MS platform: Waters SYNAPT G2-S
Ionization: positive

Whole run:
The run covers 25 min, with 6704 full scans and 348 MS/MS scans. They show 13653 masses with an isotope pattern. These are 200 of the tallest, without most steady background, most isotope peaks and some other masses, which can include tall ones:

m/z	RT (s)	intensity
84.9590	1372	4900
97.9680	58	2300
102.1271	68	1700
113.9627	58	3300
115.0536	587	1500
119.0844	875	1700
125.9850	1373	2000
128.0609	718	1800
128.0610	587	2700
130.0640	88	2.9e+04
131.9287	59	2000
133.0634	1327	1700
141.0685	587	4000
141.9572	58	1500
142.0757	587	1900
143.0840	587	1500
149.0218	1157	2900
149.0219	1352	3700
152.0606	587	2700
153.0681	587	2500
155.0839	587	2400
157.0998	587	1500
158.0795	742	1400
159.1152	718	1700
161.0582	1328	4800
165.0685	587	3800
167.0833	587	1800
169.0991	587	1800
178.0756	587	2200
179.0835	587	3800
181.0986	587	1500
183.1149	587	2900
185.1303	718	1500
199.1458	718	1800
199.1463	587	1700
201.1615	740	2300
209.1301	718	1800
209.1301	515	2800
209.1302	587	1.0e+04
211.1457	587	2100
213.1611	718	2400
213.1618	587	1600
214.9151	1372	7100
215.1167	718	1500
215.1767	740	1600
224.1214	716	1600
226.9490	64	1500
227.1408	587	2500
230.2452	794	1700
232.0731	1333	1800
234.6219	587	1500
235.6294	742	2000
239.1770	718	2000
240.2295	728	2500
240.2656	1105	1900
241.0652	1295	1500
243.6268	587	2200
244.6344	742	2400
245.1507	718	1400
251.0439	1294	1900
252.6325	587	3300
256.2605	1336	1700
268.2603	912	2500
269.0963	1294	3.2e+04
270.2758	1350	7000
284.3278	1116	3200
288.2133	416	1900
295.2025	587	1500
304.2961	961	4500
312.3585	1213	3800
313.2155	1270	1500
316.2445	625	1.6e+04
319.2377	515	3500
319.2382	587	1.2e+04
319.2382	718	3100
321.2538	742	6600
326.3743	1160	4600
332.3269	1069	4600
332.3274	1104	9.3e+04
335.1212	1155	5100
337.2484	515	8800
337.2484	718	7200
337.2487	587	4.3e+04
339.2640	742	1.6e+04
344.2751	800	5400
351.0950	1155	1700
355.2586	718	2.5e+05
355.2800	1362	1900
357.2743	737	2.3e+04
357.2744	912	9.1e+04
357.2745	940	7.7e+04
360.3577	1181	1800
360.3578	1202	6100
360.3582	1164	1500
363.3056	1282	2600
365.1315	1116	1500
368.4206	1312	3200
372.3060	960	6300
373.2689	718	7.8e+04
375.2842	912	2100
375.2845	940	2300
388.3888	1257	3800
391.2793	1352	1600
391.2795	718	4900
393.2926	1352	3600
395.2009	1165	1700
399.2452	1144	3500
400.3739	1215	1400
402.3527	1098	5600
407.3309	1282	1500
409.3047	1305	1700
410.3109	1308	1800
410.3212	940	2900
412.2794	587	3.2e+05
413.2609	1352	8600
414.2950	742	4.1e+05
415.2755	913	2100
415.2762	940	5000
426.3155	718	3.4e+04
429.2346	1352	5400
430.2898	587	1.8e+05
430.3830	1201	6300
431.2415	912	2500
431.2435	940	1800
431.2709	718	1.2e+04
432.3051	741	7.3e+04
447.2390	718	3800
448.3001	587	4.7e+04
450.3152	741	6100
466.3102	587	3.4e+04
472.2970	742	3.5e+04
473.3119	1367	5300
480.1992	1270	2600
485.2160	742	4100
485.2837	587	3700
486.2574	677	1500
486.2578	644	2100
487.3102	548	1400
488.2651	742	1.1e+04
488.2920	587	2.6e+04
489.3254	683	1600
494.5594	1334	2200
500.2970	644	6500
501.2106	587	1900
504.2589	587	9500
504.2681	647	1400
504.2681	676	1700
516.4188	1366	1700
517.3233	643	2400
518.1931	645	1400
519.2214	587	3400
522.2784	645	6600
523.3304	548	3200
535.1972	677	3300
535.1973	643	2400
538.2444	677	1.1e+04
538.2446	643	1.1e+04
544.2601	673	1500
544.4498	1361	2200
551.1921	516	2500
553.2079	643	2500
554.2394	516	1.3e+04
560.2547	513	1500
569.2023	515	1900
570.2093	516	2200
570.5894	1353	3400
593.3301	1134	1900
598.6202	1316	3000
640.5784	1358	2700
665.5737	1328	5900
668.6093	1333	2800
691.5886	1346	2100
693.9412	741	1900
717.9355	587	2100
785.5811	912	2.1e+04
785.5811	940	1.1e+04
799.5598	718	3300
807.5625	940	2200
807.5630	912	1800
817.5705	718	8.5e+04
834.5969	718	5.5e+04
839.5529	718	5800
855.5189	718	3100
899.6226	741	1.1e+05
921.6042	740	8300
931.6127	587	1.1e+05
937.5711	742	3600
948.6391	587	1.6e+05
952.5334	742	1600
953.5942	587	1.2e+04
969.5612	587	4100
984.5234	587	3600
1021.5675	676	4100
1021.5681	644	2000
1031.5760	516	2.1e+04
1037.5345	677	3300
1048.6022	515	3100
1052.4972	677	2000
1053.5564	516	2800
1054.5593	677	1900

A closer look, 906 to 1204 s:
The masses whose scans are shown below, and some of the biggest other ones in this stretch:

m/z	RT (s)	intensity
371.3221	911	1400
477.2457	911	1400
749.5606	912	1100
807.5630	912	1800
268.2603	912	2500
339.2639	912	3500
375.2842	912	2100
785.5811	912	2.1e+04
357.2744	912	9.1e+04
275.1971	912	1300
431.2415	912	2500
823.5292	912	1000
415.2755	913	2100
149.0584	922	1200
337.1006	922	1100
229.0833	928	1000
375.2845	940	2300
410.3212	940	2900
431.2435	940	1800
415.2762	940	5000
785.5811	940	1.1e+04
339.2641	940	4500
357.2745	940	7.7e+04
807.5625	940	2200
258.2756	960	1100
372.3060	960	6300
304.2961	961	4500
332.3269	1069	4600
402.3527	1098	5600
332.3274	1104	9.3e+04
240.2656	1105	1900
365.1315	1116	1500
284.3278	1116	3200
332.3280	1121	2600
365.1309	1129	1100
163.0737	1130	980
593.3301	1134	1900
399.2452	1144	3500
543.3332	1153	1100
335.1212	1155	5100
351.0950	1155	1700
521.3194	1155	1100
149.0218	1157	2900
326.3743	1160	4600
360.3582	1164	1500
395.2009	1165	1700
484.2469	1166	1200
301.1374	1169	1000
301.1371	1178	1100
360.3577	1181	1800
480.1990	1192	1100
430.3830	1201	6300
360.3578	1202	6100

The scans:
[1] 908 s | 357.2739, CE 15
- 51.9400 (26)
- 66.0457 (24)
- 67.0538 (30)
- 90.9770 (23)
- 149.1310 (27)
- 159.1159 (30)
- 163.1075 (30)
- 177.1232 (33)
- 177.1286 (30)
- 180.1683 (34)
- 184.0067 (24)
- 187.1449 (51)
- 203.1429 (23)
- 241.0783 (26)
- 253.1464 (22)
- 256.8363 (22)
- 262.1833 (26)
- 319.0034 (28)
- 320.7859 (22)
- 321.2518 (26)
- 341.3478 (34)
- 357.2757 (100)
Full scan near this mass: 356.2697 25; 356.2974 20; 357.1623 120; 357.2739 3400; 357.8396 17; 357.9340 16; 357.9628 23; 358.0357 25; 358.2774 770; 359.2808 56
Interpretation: Ion formula C24H37O2+; adduct and structure open. May be an in-source fragment. Some main peaks are unassigned, so the spectrum may be mixed.

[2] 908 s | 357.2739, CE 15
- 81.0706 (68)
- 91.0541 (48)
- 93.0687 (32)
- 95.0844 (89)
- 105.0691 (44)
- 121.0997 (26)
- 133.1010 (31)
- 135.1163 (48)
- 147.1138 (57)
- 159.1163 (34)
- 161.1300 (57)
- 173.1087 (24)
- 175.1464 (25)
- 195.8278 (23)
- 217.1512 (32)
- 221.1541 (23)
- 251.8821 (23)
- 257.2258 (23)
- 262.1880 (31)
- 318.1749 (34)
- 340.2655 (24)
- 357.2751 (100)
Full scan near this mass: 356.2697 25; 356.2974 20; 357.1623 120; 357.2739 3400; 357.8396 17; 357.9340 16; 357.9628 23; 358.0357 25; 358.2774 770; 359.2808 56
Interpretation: Ion formula C24H37O2+; adduct and structure open. May be an in-source fragment.
Peak assignments:
81.0706 C6H9+
91.0541 C7H7+
93.0687 C7H9+
95.0844 C7H11+
105.0691 C8H9+
121.0997 C9H13+
133.1010 C10H13+
135.1163 C10H15+
159.1163 C12H15+
161.1300 C12H17+
175.1464 C13H19+
221.1541 C14H21O2+
257.2258 C19H29+
357.2751 precursor

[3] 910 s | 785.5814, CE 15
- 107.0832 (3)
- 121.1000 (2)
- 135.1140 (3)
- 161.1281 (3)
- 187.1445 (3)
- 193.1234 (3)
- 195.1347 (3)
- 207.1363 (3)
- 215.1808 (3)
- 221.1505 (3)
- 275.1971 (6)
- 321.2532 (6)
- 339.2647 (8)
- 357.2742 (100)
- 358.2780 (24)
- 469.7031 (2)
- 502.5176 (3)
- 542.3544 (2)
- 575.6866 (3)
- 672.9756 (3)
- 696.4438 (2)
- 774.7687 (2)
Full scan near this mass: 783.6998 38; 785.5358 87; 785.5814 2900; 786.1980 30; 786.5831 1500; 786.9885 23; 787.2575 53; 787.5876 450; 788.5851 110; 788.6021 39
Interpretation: Ion formula C48H81O8+; adduct and structure open. This scan alone may not settle the call.
Peak assignments:
275.1971 C18H27O2+
321.2532 C24H33+
339.2647 C24H35O+
357.2742 C24H37O2+

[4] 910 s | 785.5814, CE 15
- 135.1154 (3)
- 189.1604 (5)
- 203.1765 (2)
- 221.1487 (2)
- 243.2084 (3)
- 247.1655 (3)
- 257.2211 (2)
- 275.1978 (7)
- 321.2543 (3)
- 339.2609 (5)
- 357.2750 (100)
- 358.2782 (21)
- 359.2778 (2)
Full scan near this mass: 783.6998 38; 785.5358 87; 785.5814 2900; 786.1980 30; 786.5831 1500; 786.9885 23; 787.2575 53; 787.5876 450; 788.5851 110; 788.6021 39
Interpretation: Ion formula C48H81O8+; adduct and structure open.
Peak assignments:
275.1978 C18H27O2+
357.2750 C24H37O2+

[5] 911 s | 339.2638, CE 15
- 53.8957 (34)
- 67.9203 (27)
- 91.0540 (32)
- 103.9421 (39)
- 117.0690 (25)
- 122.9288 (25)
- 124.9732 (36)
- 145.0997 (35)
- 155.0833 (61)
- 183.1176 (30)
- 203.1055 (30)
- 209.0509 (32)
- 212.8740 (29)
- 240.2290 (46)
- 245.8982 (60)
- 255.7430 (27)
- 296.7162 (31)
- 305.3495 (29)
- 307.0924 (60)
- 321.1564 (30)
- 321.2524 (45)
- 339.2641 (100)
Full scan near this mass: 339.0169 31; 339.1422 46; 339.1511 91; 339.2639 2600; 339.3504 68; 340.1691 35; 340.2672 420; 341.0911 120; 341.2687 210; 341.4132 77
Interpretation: Ion formula C24H35O+; adduct and structure open. May be an in-source fragment. Some main peaks are unassigned, so the spectrum may be mixed.

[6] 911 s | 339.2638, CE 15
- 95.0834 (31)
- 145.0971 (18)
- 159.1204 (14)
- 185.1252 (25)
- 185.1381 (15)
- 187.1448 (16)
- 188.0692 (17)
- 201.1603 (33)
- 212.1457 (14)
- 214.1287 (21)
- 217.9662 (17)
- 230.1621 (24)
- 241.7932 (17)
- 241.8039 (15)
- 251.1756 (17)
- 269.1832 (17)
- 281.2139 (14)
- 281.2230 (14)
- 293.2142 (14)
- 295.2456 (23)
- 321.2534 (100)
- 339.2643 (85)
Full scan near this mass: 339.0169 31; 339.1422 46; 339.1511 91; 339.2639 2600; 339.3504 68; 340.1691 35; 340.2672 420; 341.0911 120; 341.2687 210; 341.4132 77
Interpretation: Ion formula C24H35O+; adduct and structure open. May be an in-source fragment. Some main peaks are unassigned, so the spectrum may be mixed.

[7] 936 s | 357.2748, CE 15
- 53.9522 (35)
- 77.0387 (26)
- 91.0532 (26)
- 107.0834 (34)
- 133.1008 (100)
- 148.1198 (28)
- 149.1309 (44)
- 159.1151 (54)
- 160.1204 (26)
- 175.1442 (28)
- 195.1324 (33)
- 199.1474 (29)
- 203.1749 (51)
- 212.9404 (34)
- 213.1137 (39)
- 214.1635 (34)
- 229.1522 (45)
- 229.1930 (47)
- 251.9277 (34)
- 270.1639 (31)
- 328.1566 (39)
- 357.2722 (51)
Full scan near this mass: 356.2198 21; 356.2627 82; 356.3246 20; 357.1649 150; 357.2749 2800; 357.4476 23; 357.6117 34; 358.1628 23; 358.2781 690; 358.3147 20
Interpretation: Formula candidates: C19H37N2O4+ 0.42.

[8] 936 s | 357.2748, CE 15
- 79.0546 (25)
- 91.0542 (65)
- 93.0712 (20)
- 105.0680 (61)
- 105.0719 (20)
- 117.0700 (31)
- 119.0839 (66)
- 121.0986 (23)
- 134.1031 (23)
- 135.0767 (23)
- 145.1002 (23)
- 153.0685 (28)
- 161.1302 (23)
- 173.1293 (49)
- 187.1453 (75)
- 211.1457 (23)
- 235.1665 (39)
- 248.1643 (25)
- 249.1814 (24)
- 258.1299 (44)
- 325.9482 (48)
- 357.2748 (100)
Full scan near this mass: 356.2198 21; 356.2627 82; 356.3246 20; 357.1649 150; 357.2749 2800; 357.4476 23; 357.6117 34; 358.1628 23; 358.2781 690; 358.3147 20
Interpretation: Formula candidates: C19H37N2O4+ 0.52. If right, neutral C19H36N2O4, [M+H]+. Under C19H37N2O4+: fragment formulas: 235.1665 C10H23N2O4+, 173.1293 C8H17N2O2+, 161.1302 C12H17+, 153.0685 C12H9+, 145.1002 C11H13+, 135.0767 C4H11N2O3+, 121.0986 C4H13N2O2+, 119.0839 C9H11+, 117.0700 C9H9+, 105.0680 C8H9+, 93.0712 C7H9+, 91.0542 C7H7+, 79.0546 C6H7+.

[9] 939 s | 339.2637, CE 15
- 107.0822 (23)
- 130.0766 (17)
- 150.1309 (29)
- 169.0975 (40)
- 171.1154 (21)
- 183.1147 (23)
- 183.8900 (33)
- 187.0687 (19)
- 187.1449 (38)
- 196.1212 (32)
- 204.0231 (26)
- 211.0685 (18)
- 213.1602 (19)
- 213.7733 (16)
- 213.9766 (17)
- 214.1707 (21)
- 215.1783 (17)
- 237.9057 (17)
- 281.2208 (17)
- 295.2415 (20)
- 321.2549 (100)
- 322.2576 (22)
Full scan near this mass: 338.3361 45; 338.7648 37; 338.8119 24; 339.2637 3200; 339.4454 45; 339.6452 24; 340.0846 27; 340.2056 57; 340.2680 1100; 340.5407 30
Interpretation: Mass differences fit H2O to 321.2549. Formula candidates: C19H35N2O3+ 0.89. If right, neutral C19H34N2O3, [M+H]+. Under C19H35N2O3+: assigned ions: 321.2549 C19H33N2O2+, 281.2208 C16H29N2O2+, 215.1783 C16H23+, 213.1602 C11H21N2O2+, 187.1449 C9H19N2O2+, 183.1147 C14H15+, 171.1154 C13H15+, 169.0975 C8H13N2O2+, 107.0822 C3H11N2O2+.

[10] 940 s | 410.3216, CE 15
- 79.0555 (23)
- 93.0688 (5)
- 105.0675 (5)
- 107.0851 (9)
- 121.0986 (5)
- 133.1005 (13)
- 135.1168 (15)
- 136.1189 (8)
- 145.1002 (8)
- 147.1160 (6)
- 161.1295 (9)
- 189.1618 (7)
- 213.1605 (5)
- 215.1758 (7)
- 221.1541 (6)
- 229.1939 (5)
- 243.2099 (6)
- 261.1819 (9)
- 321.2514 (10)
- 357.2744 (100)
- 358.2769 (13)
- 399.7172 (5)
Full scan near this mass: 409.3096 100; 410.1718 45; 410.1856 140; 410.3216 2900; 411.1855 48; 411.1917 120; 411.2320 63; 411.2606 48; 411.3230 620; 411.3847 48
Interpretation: Best ion formula, uncertain: C24H44NO4+. Likely class: Steroids and steroid derivatives.
Peak assignments:
79.0555 C6H7+
93.0688 C7H9+
107.0851 C8H11+
133.1005 C10H13+
135.1168 C10H15+
145.1002 C11H13+
147.1160 C11H15+
189.1618 C14H21+
213.1605 C16H21+
221.1541 C14H21O2+
357.2744 C24H37O2+ (2 H2O + NH3 lost)

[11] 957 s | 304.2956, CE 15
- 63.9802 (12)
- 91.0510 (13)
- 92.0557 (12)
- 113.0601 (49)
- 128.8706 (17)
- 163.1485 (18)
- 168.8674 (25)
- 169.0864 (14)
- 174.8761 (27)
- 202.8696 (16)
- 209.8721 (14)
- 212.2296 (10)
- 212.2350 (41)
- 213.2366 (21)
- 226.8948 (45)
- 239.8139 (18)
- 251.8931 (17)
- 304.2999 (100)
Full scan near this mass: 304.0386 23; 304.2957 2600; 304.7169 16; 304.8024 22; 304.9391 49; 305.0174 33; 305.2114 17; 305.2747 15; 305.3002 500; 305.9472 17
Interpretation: Ion formula C21H38N+; adduct and structure open. This scan alone may not settle the call. Some main peaks are unassigned, so the spectrum may be mixed.

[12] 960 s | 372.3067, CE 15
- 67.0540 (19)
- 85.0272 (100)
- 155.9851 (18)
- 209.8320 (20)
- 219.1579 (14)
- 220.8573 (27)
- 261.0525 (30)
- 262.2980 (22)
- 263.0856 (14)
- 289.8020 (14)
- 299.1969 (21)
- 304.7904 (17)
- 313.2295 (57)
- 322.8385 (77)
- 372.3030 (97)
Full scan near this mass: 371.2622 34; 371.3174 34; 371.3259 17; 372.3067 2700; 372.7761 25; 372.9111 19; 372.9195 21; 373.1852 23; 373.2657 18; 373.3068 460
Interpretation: Ion formula C21H42NO4+; adduct and structure open. This scan alone may not settle the call.

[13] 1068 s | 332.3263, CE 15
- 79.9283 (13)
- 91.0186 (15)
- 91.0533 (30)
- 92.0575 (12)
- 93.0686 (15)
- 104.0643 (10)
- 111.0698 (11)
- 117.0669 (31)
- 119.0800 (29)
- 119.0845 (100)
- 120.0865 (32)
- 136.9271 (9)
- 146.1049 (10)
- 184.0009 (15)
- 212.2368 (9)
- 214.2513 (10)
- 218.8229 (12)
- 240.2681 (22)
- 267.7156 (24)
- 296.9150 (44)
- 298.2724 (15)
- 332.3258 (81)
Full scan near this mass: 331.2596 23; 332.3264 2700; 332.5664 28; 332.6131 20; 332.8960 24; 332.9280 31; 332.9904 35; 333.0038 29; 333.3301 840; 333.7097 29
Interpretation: Ion formula C23H42N+; adduct and structure open. This scan alone may not settle the call. Some main peaks are unassigned, so the spectrum may be mixed.

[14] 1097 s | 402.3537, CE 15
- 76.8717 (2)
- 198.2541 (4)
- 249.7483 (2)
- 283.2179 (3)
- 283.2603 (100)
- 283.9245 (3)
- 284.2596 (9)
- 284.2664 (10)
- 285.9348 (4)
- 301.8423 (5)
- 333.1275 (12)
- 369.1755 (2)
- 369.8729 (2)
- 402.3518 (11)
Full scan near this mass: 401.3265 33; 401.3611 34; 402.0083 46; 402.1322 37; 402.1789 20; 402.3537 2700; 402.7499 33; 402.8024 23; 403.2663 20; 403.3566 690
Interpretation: Formula candidates: C23H48NO4+ 0.14.

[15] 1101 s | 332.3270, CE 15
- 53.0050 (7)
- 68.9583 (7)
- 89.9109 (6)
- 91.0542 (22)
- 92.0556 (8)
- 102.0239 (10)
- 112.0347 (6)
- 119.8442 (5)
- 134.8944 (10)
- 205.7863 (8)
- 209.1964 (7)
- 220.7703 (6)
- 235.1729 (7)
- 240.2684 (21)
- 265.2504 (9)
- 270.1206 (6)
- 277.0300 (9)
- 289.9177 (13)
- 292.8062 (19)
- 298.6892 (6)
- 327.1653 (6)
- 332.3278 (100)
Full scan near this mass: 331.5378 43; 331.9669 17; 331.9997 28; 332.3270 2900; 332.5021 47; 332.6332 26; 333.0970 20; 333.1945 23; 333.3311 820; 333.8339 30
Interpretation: Ion formula C23H42N+; adduct and structure open. This scan alone may not settle the call.

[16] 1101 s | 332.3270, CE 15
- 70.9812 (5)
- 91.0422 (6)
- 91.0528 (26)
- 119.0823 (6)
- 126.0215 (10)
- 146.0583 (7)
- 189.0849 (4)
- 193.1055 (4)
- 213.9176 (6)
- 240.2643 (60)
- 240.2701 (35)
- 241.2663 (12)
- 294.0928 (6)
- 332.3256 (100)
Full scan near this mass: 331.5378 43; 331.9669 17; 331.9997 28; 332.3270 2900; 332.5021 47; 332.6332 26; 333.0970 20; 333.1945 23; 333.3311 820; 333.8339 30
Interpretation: Ion formula C23H42N+; adduct and structure open. This scan alone may not settle the call.

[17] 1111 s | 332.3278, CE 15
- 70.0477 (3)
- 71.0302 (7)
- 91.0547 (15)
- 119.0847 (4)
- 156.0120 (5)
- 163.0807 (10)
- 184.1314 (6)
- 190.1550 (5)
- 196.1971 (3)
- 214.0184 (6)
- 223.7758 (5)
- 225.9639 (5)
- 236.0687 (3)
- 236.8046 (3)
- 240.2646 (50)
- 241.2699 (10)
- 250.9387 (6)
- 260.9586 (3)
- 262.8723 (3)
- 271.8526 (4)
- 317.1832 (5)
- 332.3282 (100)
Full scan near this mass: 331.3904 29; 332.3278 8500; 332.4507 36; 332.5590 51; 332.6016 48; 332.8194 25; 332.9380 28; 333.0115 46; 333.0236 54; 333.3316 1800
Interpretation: Ion formula C23H42N+; adduct and structure open. This scan alone may not settle the call.

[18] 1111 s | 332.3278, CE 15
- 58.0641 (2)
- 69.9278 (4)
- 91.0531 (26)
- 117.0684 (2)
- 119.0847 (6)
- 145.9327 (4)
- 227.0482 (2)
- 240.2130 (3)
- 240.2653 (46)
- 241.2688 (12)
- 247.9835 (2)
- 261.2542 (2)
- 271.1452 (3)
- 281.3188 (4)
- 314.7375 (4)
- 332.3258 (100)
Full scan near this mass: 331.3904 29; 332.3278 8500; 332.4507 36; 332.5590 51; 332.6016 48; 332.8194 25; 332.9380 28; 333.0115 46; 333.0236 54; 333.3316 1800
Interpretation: Benzyl-dimethyl-tetradecylammonium, CCCCCCCCCCCCCC[N+](C)(C)Cc1ccccc1 or a close isomer (C23H42N, [M]+). This scan alone may not settle the call.
Peak assignments:
58.0641 C3H8N+
91.0531 C7H7+
117.0684 C9H9+
119.0847 C9H11+
240.2653 C16H34N+ (C7H8 lost)
332.3258 precursor

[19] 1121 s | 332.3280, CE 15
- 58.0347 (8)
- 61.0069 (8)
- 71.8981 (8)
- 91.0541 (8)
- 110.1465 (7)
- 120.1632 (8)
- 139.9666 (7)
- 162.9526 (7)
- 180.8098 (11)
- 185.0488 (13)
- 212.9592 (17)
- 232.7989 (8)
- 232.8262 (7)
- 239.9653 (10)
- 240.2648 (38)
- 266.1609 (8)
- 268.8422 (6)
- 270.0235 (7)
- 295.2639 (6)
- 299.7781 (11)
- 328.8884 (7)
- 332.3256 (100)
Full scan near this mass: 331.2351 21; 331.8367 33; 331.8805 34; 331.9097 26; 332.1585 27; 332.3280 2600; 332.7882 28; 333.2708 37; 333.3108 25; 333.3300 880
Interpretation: Best ion formula, uncertain: C23H42N+. This scan alone may not settle the call.

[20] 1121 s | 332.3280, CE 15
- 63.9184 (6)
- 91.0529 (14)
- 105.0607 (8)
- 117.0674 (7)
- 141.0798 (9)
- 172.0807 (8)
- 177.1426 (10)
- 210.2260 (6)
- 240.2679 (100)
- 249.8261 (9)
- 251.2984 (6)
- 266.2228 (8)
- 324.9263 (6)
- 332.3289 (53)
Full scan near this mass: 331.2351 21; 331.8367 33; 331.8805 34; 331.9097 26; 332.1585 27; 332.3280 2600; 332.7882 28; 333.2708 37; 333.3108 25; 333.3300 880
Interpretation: Likely Benzyl-dimethyl-tetradecylammonium, CCCCCCCCCCCCCC[N+](C)(C)Cc1ccccc1 or a close isomer (C23H42N, [M]+).
Peak assignments:
91.0529 C7H7+
240.2679 C16H34N+ (C7H8 lost)
332.3289 precursor
Candidates, with the chance of each:
Benzyl-dimethyl-tetradecylammonium, CCCCCCCCCCCCCC[N+](C)(C)Cc1ccccc1 as [M]+, p=0.34
N-benzylhexadecan-1-amine, CCCCCCCCCCCCCCCCNCc1ccccc1 as [M+H]+, p=0.05
other, p=0.61

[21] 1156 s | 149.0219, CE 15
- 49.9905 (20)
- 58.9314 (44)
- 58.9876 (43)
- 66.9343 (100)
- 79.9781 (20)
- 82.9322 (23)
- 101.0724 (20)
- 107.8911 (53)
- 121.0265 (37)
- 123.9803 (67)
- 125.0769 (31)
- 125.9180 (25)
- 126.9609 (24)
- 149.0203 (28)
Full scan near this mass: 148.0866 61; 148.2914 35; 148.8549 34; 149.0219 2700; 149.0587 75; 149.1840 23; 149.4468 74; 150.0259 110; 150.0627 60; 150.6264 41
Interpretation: Mass differences fit CO to 121.0265.

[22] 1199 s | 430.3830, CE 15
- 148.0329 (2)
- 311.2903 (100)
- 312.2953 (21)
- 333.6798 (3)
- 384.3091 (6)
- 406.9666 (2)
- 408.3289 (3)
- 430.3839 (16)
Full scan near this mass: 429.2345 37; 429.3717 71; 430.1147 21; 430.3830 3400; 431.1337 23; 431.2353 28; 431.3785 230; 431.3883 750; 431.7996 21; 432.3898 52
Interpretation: [M]+ of C25H52NO4; a weak lead is bis(2-hydroxyethyl)-methyl-(2-octadecanoyloxyethyl)azanium, CCCCCCCCCCCCCCCCCC(=O)OCC[N+](C)(CCO)CCO or something close to it. This scan alone may not settle the call.
Peak assignments:
311.2903 C20H39O2+
430.3839 precursor

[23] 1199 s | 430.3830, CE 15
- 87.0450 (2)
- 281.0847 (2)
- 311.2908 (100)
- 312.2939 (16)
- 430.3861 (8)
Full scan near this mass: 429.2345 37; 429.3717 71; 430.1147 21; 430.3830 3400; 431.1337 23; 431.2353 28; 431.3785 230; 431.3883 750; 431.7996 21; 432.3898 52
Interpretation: [M]+ of C25H52NO4; a weak lead is bis(2-hydroxyethyl)-methyl-(2-octadecanoyloxyethyl)azanium, CCCCCCCCCCCCCCCCCC(=O)OCC[N+](C)(CCO)CCO or something close to it.
Peak assignments:
311.2908 C20H39O2+
430.3861 precursor

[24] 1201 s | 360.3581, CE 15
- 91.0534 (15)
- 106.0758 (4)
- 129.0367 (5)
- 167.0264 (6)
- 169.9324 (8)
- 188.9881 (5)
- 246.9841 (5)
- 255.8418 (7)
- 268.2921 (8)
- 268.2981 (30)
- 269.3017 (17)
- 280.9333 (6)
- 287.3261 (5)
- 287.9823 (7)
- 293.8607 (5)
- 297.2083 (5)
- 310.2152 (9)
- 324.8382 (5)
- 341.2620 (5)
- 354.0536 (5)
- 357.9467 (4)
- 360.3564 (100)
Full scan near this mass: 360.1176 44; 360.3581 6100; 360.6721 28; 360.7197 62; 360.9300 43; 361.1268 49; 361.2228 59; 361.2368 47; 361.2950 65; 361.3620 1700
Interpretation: Ion formula C25H46N+; adduct and structure open. This scan alone may not settle the call.

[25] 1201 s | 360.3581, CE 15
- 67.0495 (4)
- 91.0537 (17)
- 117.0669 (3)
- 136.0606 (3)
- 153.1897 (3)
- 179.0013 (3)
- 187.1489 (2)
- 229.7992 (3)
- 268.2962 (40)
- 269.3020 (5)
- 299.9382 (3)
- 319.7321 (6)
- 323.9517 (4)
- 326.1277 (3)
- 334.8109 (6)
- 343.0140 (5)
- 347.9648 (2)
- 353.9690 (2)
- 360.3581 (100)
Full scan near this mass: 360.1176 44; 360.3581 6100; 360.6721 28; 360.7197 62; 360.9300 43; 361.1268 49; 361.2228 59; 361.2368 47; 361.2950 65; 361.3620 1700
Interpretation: Likely Cetalkonium, CCCCCCCCCCCCCCCC[N+](C)(C)Cc1ccccc1 or a close isomer (C25H46N, [M]+). Likely class: Benzene and substituted derivatives. This scan alone may not settle the call.
Peak assignments:
91.0537 C7H7+
187.1489 C14H19+
268.2962 C18H38N+ (C7H8 lost)
360.3581 precursor

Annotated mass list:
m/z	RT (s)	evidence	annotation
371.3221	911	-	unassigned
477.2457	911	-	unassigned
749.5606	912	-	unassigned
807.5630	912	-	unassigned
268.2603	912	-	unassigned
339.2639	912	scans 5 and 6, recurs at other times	probably C24H35O+ (the spectrum may be mixed) (perhaps background, or a peak's tail)
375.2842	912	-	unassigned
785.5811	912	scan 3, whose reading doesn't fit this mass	unassigned
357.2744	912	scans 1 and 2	probably C24H37O2+ (the spectrum may be mixed)
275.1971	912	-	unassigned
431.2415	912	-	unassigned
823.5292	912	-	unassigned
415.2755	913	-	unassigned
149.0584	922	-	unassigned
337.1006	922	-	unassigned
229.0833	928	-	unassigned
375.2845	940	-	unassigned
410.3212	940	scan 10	tentatively C24H44NO4+, which with 415.2762 and 807.5625 fits [M+NH4]+ of C24H40O4
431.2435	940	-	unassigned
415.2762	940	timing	probably [M+Na]+ of the molecule that gives 410.3212 (tentatively C24H40O4)
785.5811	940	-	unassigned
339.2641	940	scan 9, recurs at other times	unassigned (perhaps background, or a peak's tail)
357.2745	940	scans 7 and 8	unassigned
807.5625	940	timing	probably [2M+Na]+ of the molecule that gives 410.3212 (tentatively C24H40O4)
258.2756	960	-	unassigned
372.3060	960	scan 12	probably C21H42NO4+
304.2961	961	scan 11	probably C21H38N+ (the spectrum may be mixed)
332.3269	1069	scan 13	probably C23H42N+ (the spectrum may be mixed)
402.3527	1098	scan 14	unassigned
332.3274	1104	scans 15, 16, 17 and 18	likely Benzyl-dimethyl-tetradecylammonium or an isomer, C23H42N [M]+, usually a lab contaminant
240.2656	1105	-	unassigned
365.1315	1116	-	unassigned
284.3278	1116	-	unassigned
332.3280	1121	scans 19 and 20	likely Benzyl-dimethyl-tetradecylammonium or an isomer, C23H42N [M]+, usually a lab contaminant
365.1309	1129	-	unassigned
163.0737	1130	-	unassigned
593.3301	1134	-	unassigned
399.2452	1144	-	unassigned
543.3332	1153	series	probably an ethoxylated polymer, in a series with steps of C2H4O
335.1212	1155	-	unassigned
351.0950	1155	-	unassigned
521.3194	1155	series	probably an ethoxylated polymer, in a series with steps of C2H4O
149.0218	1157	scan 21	unassigned
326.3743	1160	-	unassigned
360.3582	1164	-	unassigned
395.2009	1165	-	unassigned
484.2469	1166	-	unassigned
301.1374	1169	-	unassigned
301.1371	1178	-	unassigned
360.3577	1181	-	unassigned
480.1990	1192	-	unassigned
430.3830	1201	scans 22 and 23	tentatively bis(2-hydroxyethyl)-methyl-(2-octadecanoyloxyethyl)azanium or an isomer, C25H52NO4 [M]+, usually a lab contaminant
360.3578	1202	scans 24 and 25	likely Cetalkonium or an isomer, C25H46N [M]+, usually a lab contaminant

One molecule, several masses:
- At 940 s, 3 masses probably come from one molecule, C24H40O4: 410.3212 [M+NH4]+, 415.2762 [M+Na]+ and 807.5625 [2M+Na]+.